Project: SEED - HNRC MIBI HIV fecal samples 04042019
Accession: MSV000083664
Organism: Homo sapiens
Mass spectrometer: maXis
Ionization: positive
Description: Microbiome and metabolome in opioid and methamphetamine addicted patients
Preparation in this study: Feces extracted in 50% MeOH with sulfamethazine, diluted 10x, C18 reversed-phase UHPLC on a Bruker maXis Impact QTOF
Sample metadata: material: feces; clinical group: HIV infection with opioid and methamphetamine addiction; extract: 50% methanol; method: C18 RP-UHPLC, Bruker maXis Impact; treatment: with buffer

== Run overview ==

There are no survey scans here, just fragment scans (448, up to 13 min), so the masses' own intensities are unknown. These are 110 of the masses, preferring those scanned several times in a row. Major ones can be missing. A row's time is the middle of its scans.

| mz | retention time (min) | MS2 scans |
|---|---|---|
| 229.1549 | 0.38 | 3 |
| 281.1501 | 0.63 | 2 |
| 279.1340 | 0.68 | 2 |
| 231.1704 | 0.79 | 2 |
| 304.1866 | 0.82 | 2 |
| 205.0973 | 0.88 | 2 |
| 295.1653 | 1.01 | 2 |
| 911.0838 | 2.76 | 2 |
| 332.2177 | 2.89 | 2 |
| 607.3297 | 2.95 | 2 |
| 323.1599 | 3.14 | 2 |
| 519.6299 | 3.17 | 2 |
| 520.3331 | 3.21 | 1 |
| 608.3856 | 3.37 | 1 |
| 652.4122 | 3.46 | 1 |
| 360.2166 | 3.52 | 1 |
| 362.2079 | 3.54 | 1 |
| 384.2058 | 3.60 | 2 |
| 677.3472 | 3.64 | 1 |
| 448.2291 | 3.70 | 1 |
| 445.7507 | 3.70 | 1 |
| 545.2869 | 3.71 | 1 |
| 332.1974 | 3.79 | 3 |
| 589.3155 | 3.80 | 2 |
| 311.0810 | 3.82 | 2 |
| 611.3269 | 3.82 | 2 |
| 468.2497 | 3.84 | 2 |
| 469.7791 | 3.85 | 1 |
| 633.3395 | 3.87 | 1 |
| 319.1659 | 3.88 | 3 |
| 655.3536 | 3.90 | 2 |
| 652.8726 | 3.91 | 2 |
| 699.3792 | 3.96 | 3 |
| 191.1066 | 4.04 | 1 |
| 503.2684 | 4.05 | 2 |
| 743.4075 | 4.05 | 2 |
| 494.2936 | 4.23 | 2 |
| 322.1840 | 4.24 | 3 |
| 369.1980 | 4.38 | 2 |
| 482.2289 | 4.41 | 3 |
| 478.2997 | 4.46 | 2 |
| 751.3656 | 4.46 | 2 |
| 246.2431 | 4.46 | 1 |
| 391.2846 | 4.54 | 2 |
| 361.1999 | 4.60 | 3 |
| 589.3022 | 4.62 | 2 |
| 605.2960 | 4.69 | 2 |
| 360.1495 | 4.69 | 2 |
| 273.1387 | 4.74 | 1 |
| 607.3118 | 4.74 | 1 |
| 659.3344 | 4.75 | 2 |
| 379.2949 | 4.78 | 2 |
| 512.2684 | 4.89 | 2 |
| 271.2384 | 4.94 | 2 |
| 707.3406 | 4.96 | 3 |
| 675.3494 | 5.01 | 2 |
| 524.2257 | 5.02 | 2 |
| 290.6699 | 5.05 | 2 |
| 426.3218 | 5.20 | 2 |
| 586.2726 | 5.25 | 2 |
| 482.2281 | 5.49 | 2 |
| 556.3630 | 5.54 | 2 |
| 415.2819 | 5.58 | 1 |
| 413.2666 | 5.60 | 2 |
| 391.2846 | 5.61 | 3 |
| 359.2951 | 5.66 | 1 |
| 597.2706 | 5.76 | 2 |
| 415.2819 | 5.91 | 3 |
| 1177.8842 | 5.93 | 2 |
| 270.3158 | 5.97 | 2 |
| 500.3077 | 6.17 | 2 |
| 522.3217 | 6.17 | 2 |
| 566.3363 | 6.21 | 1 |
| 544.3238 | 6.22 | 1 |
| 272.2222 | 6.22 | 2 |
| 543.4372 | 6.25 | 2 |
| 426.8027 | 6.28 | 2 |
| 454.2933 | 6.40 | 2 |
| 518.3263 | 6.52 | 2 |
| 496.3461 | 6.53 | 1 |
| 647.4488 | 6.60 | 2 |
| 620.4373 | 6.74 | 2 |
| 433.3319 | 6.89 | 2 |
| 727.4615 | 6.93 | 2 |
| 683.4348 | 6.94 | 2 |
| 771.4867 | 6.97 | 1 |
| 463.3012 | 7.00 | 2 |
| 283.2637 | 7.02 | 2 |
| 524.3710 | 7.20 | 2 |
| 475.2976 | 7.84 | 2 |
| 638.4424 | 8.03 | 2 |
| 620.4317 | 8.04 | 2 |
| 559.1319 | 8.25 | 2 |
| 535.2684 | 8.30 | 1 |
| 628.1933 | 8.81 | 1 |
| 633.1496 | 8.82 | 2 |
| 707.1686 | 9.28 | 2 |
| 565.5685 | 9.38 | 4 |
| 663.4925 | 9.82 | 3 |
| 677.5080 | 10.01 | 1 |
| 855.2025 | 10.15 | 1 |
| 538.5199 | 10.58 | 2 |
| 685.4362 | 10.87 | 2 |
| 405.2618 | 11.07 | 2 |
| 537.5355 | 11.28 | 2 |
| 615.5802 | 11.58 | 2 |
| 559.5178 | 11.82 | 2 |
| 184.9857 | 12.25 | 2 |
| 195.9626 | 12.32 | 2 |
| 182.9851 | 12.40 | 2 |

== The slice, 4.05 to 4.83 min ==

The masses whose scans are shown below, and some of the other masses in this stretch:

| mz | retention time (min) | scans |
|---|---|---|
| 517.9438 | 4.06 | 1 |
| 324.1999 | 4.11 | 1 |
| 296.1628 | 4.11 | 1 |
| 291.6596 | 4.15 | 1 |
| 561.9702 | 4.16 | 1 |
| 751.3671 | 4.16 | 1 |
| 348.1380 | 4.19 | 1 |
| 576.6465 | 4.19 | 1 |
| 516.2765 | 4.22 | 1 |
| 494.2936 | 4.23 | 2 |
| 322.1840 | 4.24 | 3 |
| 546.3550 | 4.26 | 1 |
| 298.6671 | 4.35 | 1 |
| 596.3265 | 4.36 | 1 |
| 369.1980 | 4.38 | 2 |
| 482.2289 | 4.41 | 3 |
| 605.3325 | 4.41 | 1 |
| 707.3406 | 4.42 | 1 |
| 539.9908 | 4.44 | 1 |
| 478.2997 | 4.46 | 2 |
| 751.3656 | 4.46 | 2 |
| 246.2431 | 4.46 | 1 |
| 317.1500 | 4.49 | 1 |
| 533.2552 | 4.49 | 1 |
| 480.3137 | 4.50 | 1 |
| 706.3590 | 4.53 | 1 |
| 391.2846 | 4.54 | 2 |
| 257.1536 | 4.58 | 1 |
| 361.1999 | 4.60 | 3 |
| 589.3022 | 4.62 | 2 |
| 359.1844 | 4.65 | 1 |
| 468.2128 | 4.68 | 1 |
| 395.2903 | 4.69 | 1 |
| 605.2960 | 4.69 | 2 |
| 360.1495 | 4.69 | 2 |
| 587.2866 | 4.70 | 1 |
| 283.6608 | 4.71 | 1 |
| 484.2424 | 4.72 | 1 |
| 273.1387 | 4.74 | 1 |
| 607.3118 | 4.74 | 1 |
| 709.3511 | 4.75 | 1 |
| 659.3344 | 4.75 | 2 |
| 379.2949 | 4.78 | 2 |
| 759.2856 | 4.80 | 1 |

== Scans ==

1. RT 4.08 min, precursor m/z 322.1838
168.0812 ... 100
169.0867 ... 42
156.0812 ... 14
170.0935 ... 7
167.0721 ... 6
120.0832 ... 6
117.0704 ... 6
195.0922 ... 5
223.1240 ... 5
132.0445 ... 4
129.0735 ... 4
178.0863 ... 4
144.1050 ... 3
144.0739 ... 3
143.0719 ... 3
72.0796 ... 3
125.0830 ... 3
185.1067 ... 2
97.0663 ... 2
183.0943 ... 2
By mass alone: 117.0704 C9H9+.

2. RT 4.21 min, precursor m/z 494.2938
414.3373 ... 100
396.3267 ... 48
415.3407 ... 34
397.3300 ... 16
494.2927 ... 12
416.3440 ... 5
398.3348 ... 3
C27H44NO5S+; most likely C27H43NO5S as [M+H]+. No structure assigned.
Peak formulas, by exact mass: 396.3267 = C27H42NO+ (H2O4S lost); 414.3373 = C27H44NO2+ (SO3 lost); 494.2927 = precursor

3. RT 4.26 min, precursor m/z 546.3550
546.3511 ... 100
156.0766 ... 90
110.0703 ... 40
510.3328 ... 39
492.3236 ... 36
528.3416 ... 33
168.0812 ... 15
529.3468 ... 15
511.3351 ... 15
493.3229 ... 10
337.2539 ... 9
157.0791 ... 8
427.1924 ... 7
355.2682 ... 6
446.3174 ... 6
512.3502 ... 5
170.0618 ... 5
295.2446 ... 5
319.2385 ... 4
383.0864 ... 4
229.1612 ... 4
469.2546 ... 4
His-CA, C30H47N3O6, [M+H]+, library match (level 2). SMILES CC(CCC(=O)NC(Cc1c[nH]cn1)C(=O)O)C1CCC2C3C(O)CC4CC(O)CCC4(C)C3CC(O)C12C The isomer His-bMCA (CC(CCC(=O)NC(Cc1c[nH]cn1)C(=O)O)C1CCC2C3C(O)C(O)C4CC(O)CCC4(C)C3CCC12C) fits about as well.
Peak formulas, by exact mass: 110.0703 = C5H8N3+; 156.0766 = C6H10N3O2+; 446.3174 = C29H40N3O+; 510.3328 = C30H44N3O4+ (2 H2O lost); 528.3416 = C30H46N3O5+ (H2O lost); 546.3511 = precursor

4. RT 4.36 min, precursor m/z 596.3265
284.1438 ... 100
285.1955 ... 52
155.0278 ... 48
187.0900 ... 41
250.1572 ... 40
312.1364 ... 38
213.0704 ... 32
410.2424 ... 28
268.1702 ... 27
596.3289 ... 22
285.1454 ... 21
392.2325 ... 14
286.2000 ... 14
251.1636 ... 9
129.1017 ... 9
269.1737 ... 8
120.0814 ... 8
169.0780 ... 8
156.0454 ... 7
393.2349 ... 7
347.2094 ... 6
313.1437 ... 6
C32H46N5O4S+; most likely C32H45N5O4S as [M+H]+. No structure assigned. Likely class: Carboxylic acids and derivatives.
Peak formulas, by exact mass: 120.0814 = C8H10N+; 129.1017 = C6H13N2O+; 155.0278 = C6H7N2OS+; 187.0900 = C8H15N2OS+; 213.0704 = C17H9+; 250.1572 = C10H24N3O2S+; 251.1636 = C15H23O3+; 268.1702 = C18H22NO+; 285.1955 = C18H25N2O+; 347.2094 = C15H31N4O3S+; 410.2424 = C24H32N3O3+; 596.3289 = precursor
Possible structures for C32H45N5O4S [M+H]+ (probability): CC(C)C(NC(=O)N(C)Cc1csc(C(C)(C)O)n1)C(=O)NC(Cc1ccccc1)CC(O)C(N)Cc1ccccc1, p=0.55; CC(C)C1=NC(CN(C)C(=O)NC(C(=O)NC(Cc2ccccc2)CC(O)C(N)Cc2ccccc2)C(C)C)=CS1=O, p=0.04; CC(C)c1scc(CN(C)C(=O)NC(C(=O)NC(Cc2ccccc2)CC(O)C(N)Cc2ccccc2)C(C)C)[n+]1[O-], p=0.03; something else, p=0.38

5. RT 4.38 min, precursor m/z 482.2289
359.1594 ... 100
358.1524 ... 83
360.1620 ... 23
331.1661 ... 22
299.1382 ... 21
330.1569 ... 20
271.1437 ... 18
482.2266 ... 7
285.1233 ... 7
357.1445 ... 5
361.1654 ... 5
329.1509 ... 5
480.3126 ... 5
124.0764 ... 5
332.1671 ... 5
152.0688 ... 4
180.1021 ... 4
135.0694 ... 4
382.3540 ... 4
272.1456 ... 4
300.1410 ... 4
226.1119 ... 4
C26H32N3O6+; most likely C26H31N3O6 as [M+H]+. No structure assigned. Likely class: Tetrapyrroles and derivatives.
Peak formulas, by exact mass: 124.0764 = C7H10NO+; 180.1021 = C10H14NO2+; 271.1437 = C16H19N2O2+; 285.1233 = C16H17N2O3+; 299.1382 = C17H19N2O3+; 330.1569 = C18H22N2O4+•; 331.1661 = C18H23N2O4+; 357.1445 = C19H21N2O5+; 358.1524 = C19H22N2O5+•; 359.1594 = C19H23N2O5+; 482.2266 = precursor

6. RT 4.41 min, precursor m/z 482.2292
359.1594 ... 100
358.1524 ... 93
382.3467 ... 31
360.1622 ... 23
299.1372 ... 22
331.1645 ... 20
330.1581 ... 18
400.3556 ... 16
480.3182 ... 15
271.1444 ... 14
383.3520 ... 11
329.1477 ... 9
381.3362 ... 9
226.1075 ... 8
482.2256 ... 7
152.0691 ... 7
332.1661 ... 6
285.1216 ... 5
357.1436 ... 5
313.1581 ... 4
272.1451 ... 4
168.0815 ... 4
C26H32N3O6+; most likely C26H31N3O6 as [M+H]+. No structure assigned. Likely class: Tetrapyrroles and derivatives. This scan alone may not settle the call.
Peak formulas, by exact mass: 168.0815 = C12H10N+; 226.1075 = C11H16NO4+; 271.1444 = C16H19N2O2+; 299.1372 = C14H21NO6+•; 313.1581 = C23H21O+; 330.1581 = C18H22N2O4+•; 331.1645 = C18H23N2O4+; 357.1436 = C19H21N2O5+; 358.1524 = C19H22N2O5+•; 359.1594 = C19H23N2O5+; 482.2256 = precursor

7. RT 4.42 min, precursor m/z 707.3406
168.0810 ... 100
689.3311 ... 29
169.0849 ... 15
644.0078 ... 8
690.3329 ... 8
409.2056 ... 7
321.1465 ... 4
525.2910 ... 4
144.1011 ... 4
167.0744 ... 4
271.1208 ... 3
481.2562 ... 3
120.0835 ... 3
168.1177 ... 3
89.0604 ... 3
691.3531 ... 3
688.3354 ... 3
Formula only (level 4): C39H45F3N4O5, [M+H]+.
Peak formulas, by exact mass: 144.1011 = C7H14NO2+; 321.1465 = C19H20F3O+; 689.3311 = C39H44F3N4O4+ (H2O lost)

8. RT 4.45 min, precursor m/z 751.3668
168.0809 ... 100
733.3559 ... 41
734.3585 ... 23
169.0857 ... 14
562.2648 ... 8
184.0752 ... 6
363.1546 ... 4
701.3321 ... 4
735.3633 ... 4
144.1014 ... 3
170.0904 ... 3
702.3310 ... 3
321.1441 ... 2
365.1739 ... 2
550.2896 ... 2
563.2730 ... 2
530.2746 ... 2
Precursor loses H2O to 733.3559. Ranked ion formulas (unconfirmed): C37H55N2O14+ 0.22.

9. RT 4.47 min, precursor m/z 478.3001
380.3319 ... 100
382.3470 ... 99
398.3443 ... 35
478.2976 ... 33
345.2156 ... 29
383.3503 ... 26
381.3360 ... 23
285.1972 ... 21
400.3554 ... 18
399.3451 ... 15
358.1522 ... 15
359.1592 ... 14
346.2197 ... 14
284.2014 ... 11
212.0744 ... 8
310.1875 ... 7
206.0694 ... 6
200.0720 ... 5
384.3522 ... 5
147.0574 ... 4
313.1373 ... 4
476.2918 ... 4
Ion formula probably C27H44NO4S+. This scan alone may not settle the call.
Peak formulas, by exact mass: 212.0744 = C10H14NO2S+; 284.2014 = C19H26NO+; 380.3319 = C27H42N+ (H2O4S lost); 382.3470 = C27H44N+ (O4S lost)

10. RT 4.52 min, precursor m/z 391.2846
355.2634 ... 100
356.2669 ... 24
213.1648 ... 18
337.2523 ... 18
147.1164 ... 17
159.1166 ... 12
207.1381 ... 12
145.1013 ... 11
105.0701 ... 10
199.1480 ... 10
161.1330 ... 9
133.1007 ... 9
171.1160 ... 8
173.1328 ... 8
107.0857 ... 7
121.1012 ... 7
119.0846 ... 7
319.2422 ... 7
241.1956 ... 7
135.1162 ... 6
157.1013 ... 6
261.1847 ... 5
[M+H-H2O]+, C24H40O5, CC(CCC(=O)O)C1CCC2C3C(O)CC4CC(O)CCC4(C)C3CC(O)C12C, cholic acid [level 2].
Peak formulas, by exact mass: 105.0701 = C8H9+; 107.0857 = C8H11+; 119.0846 = C9H11+; 121.1012 = C9H13+; 133.1007 = C10H13+; 135.1162 = C10H15+; 145.1013 = C11H13+; 147.1164 = C11H15+; 157.1013 = C12H13+; 159.1166 = C12H15+; 161.1330 = C12H17+; 171.1160 = C13H15+; 173.1328 = C13H17+; 199.1480 = C15H19+; 207.1381 = C13H19O2+; 241.1956 = C18H25+; 261.1847 = C17H25O2+; 319.2422 = C24H31+; 337.2523 = C24H33O+ (3 H2O lost); 355.2634 = C24H35O2+ (2 H2O lost)

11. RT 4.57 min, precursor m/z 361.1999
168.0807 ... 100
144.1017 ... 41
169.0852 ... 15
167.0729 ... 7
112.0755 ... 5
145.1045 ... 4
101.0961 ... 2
By mass alone: 144.1017 C7H14NO2+, 112.0755 C6H10NO+.

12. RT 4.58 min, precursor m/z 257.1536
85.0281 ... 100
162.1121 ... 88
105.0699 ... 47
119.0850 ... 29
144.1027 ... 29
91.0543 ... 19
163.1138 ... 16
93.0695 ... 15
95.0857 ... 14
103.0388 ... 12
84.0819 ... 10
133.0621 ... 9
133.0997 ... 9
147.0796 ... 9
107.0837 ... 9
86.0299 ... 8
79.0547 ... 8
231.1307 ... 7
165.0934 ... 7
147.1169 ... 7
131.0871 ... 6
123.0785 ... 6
By mass alone: 147.1169 C11H15+, 119.0850 C9H11+, 105.0699 C8H9+, 95.0857 C7H11+, 93.0695 C7H9+, 91.0543 C7H7+, 85.0281 C4H5O2+, 79.0547 C6H7+. Possible markers: 91.0543 (benzyl or tropylium).

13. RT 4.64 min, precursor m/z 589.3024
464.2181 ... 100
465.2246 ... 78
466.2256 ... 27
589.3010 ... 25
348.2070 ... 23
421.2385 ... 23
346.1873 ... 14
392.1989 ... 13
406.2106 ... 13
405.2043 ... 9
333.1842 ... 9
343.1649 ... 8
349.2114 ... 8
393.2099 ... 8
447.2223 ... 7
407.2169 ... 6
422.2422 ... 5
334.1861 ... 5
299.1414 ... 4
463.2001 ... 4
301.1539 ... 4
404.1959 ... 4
C33H41N4O6+; most likely C33H40N4O6 as [M+H]+. No structure assigned. Likely class: Tetrapyrroles and derivatives.
Peak formulas, by exact mass: 333.1842 = C23H25O2+; 343.1649 = C19H23N2O4+; 346.1873 = C19H26N2O4+•; 348.2070 = C22H26N3O+; 406.2106 = C24H28N3O3+; 447.2223 = C22H31N4O6+; 464.2181 = C26H30N3O5+; 589.3010 = precursor
Possible structures for C33H40N4O6 [M+H]+ (probability): CC=C1C(=CC2=NC(=Cc3[nH]c(CC4NC(=O)C(CC)=C4C)c(C)c3CCC(=O)O)C(CCC(=O)O)=C2C)NC(=O)C1C (in silico), p=0.13; something else, p=0.87

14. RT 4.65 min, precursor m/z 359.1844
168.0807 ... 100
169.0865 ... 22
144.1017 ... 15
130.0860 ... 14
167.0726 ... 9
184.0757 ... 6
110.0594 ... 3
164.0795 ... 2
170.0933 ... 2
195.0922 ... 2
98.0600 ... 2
By mass alone: 144.1017 C7H14NO2+, 130.0860 C6H12NO2+.

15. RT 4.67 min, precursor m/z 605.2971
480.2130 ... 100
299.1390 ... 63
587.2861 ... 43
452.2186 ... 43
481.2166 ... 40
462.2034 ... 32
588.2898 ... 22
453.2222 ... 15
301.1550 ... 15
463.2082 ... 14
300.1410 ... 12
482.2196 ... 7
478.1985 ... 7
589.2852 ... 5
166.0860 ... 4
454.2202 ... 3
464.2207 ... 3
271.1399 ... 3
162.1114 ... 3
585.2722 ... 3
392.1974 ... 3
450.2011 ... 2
C33H41N4O7+; most likely C33H40N4O7 as [M+H]+. No structure assigned. Likely class: Tetrapyrroles and derivatives.
Peak formulas, by exact mass: 299.1390 = C17H19N2O3+; 301.1550 = C17H21N2O3+; 480.2130 = C26H30N3O6+; 587.2861 = C33H39N4O6+ (H2O lost)

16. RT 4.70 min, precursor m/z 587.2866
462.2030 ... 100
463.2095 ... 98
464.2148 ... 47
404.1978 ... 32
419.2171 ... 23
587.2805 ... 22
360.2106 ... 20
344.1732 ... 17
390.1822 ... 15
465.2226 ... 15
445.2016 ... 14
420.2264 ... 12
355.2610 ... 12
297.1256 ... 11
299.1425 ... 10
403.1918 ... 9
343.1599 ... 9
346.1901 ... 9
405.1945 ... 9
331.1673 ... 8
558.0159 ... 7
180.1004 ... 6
Appears at about the same time as scan 15, and together they fit one molecule, C33H40N4O7, as [M+H]+ there and [M+H-H2O]+ here. The ion is then C33H39N4O6+.
Peak formulas, by exact mass: 297.1256 = C20H15N3+•; 299.1425 = C22H19O+; 343.1599 = C14H23N4O6+; 344.1732 = C19H24N2O4+•; 346.1901 = C22H24N3O+; 355.2610 = C22H33N3O+•; 405.1945 = C28H25N2O+; 419.2171 = C22H31N2O6+; 420.2264 = C25H30N3O3+; 445.2016 = C28H29O5+; 587.2805 = precursor
Possible structures for C33H38N4O6 [M+H]+ (probability): C=CC1=C(C)C(=O)NC1=CC1=NC(=Cc2[nH]c(CC3NC(=O)C(CC)=C3C)c(C)c2CCC(=O)O)C(CCC(=O)O)=C1C (in silico), p=0.12; something else, p=0.88

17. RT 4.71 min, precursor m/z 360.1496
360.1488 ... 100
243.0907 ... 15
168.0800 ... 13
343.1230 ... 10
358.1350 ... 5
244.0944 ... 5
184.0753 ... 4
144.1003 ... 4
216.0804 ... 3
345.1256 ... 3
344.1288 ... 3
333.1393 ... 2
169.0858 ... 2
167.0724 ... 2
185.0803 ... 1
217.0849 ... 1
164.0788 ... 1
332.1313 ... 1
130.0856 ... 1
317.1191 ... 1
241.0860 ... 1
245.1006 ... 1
C25H18N3+; most likely C25H17N3 as [M+H]+. No structure assigned.
Peak formulas, by exact mass: 167.0724 = C12H9N+•; 168.0800 = C12H10N+; 216.0804 = C16H10N+; 243.0907 = C17H11N2+; 333.1393 = C24H17N2+ (HCN lost); 343.1230 = C25H15N2+ (NH3 lost); 360.1488 = precursor
Possible structures for C25H17N3 [M+H]+ (probability): Turbomycin A, C1=Nc2ccccc2C1=C(c1c[nH]c2ccccc12)c1c[nH]c2ccccc12, p=0.44; 2-[bis(1H-indol-2-yl)methylidene]indole, C1=c2ccccc2=NC1=C(c1cc2ccccc2[nH]1)c1cc2ccccc2[nH]1, p=0.04; C1=C2NC(=c3ccc(cc3)=Nc3ccc2cc3)C=C1c1c[nH]c2ccccc12, p=0.04; c1ccc2c(c1)NC1c3cc4[nH]c5ccccc5c4cc3-c3ccccc3N21, p=0.04; something else, p=0.44

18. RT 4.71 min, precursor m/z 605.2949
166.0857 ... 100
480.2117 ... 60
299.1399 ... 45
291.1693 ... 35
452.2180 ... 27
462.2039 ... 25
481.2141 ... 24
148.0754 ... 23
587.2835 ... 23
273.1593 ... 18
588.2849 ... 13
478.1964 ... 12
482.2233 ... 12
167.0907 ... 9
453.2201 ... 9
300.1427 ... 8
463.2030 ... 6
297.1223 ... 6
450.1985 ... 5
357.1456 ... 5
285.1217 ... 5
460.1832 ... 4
C33H41N4O7+; most likely C33H40N4O7 as [M+H]+. No structure assigned. Likely class: Tetrapyrroles and derivatives.
Peak formulas, by exact mass: 148.0754 = C9H10NO+; 166.0857 = C9H12NO2+; 273.1593 = C16H21N2O2+; 291.1693 = C16H23N2O3+; 297.1223 = C17H17N2O3+; 299.1399 = C17H19N2O3+; 452.2180 = C25H30N3O5+; 463.2030 = C30H27N2O3+; 478.1964 = C26H28N3O6+; 480.2117 = C26H30N3O6+; 587.2835 = C33H39N4O6+ (H2O lost)

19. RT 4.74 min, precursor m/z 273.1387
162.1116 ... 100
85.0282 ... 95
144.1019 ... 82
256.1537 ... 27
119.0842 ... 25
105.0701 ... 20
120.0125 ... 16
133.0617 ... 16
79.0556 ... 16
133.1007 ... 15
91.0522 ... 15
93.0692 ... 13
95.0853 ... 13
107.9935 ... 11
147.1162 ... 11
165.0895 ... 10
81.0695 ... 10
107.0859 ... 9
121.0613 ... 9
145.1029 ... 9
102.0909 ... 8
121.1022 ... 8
By mass alone: 147.1162 C11H15+, 144.1019 C7H14NO2+, 133.1007 C10H13+, 107.0859 C8H11+, 105.0701 C8H9+, 95.0853 C7H11+, 93.0692 C7H9+, 81.0695 C6H9+.

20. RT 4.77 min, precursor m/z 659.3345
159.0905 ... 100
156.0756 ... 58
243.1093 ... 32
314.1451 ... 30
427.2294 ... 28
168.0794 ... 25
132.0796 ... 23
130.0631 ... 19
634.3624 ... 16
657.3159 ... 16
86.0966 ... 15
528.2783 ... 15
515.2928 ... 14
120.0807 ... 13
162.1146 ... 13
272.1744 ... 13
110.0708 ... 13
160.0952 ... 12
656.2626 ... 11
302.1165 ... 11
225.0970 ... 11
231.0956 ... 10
By mass alone: 120.0807 C8H10N+, 110.0708 C5H8N3+, 86.0966 C5H12N+. Possible markers: 86.0966 (leucine or isoleucine immonium).

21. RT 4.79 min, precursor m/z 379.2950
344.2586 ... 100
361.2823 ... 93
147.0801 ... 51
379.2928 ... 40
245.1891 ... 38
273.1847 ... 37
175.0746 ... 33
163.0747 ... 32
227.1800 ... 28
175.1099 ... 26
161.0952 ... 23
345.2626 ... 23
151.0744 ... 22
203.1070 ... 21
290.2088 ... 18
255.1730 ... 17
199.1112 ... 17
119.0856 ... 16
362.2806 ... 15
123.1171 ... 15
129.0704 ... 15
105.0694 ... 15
Ion formula probably C22H39N2O3+.
Peak formulas, by exact mass: 105.0694 = C8H9+; 119.0856 = C9H11+; 123.1171 = C9H15+; 129.0704 = C10H9+; 147.0801 = C10H11O+; 151.0744 = C9H11O2+; 161.0952 = C11H13O+; 163.0747 = C10H11O2+; 175.0746 = C11H11O2+; 199.1112 = C14H15O+; 203.1070 = C13H15O2+; 245.1891 = C17H25O+; 344.2586 = C22H34NO2+ (H2O + NH3 lost); 379.2928 = precursor

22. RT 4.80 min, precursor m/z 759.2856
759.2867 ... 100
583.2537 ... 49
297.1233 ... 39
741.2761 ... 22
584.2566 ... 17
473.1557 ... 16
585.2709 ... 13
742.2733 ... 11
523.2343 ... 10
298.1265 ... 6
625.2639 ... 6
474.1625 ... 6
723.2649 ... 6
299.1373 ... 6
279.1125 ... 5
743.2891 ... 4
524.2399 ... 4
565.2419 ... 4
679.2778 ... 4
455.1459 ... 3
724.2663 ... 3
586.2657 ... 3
C39H43N4O12+; most likely C39H42N4O12 as [M+H]+. No structure assigned. Likely class: Tetrapyrroles and derivatives.
Peak formulas, by exact mass: 279.1125 = C17H15N2O2+; 297.1233 = C17H17N2O3+; 455.1459 = C23H23N2O8+; 473.1557 = C23H25N2O9+; 474.1625 = C23H26N2O9+•; 523.2343 = C31H31N4O4+; 679.2778 = C38H39N4O8+ (CH4O4 lost); 723.2649 = C39H39N4O10+ (2 H2O lost); 741.2761 = C39H41N4O11+ (H2O lost); 759.2867 = precursor

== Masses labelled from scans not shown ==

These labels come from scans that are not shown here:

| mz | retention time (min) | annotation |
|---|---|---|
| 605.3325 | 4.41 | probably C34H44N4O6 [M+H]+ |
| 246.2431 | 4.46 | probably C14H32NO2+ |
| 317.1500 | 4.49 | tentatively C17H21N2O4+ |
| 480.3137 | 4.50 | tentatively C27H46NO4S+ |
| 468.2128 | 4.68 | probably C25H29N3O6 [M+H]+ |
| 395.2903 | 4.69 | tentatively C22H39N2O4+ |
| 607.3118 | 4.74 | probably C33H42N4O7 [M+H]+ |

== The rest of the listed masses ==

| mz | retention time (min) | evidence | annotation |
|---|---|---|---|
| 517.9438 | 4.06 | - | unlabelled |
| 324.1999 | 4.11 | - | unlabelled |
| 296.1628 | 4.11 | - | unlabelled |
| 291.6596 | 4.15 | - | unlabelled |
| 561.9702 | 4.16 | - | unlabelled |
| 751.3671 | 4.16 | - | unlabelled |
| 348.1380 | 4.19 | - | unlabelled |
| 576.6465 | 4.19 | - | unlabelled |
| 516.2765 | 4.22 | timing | probably [M+Na]+ of the molecule that gives 494.2936 (C27H43NO5S) |
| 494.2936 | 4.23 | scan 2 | probably C27H43NO5S [M+H]+ |
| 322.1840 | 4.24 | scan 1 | unlabelled |
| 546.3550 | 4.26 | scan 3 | putatively His-CA or an isomer, C30H47N3O6 [M+H]+ |
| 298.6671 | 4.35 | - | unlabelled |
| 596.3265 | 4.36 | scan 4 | probably C32H45N5O4S [M+H]+ |
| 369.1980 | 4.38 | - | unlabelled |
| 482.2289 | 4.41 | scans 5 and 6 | probably C26H31N3O6 [M+H]+ |
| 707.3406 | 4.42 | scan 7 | probably C39H45F3N4O5 [M+H]+ |
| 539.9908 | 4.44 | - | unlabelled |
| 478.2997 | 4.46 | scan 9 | tentatively C27H44NO4S+ |
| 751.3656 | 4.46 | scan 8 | unlabelled |
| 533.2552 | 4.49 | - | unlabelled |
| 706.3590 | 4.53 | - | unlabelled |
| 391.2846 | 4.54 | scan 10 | putatively cholic acid, C24H40O5 [M+H-H2O]+ |
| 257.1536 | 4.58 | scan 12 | unlabelled |
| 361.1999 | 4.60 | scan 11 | unlabelled |
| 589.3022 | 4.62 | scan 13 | probably C33H40N4O6 [M+H]+ |
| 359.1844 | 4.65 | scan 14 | unlabelled |
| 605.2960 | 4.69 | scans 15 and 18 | probably C33H40N4O7 [M+H]+ |
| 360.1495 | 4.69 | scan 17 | probably C25H17N3 [M+H]+ |
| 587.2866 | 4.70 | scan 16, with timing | probably [M+H-H2O]+ of the molecule that gives 605.2960 (C33H40N4O7) |
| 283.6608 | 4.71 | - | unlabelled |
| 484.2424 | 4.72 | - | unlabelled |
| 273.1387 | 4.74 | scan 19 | unlabelled |
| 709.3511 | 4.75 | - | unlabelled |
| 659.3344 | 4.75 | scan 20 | unlabelled |
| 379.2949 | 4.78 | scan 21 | tentatively C22H39N2O3+ |
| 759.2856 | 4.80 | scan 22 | probably C39H42N4O12 [M+H]+ |

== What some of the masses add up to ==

- At 4.23 min, 2 masses probably come from one molecule, C27H43NO5S: 494.2936 [M+H]+ and 516.2765 [M+Na]+.
- At 4.69 min, 2 masses probably come from one molecule, C33H40N4O7: 605.2960 [M+H]+ and 587.2866 [M+H-H2O]+.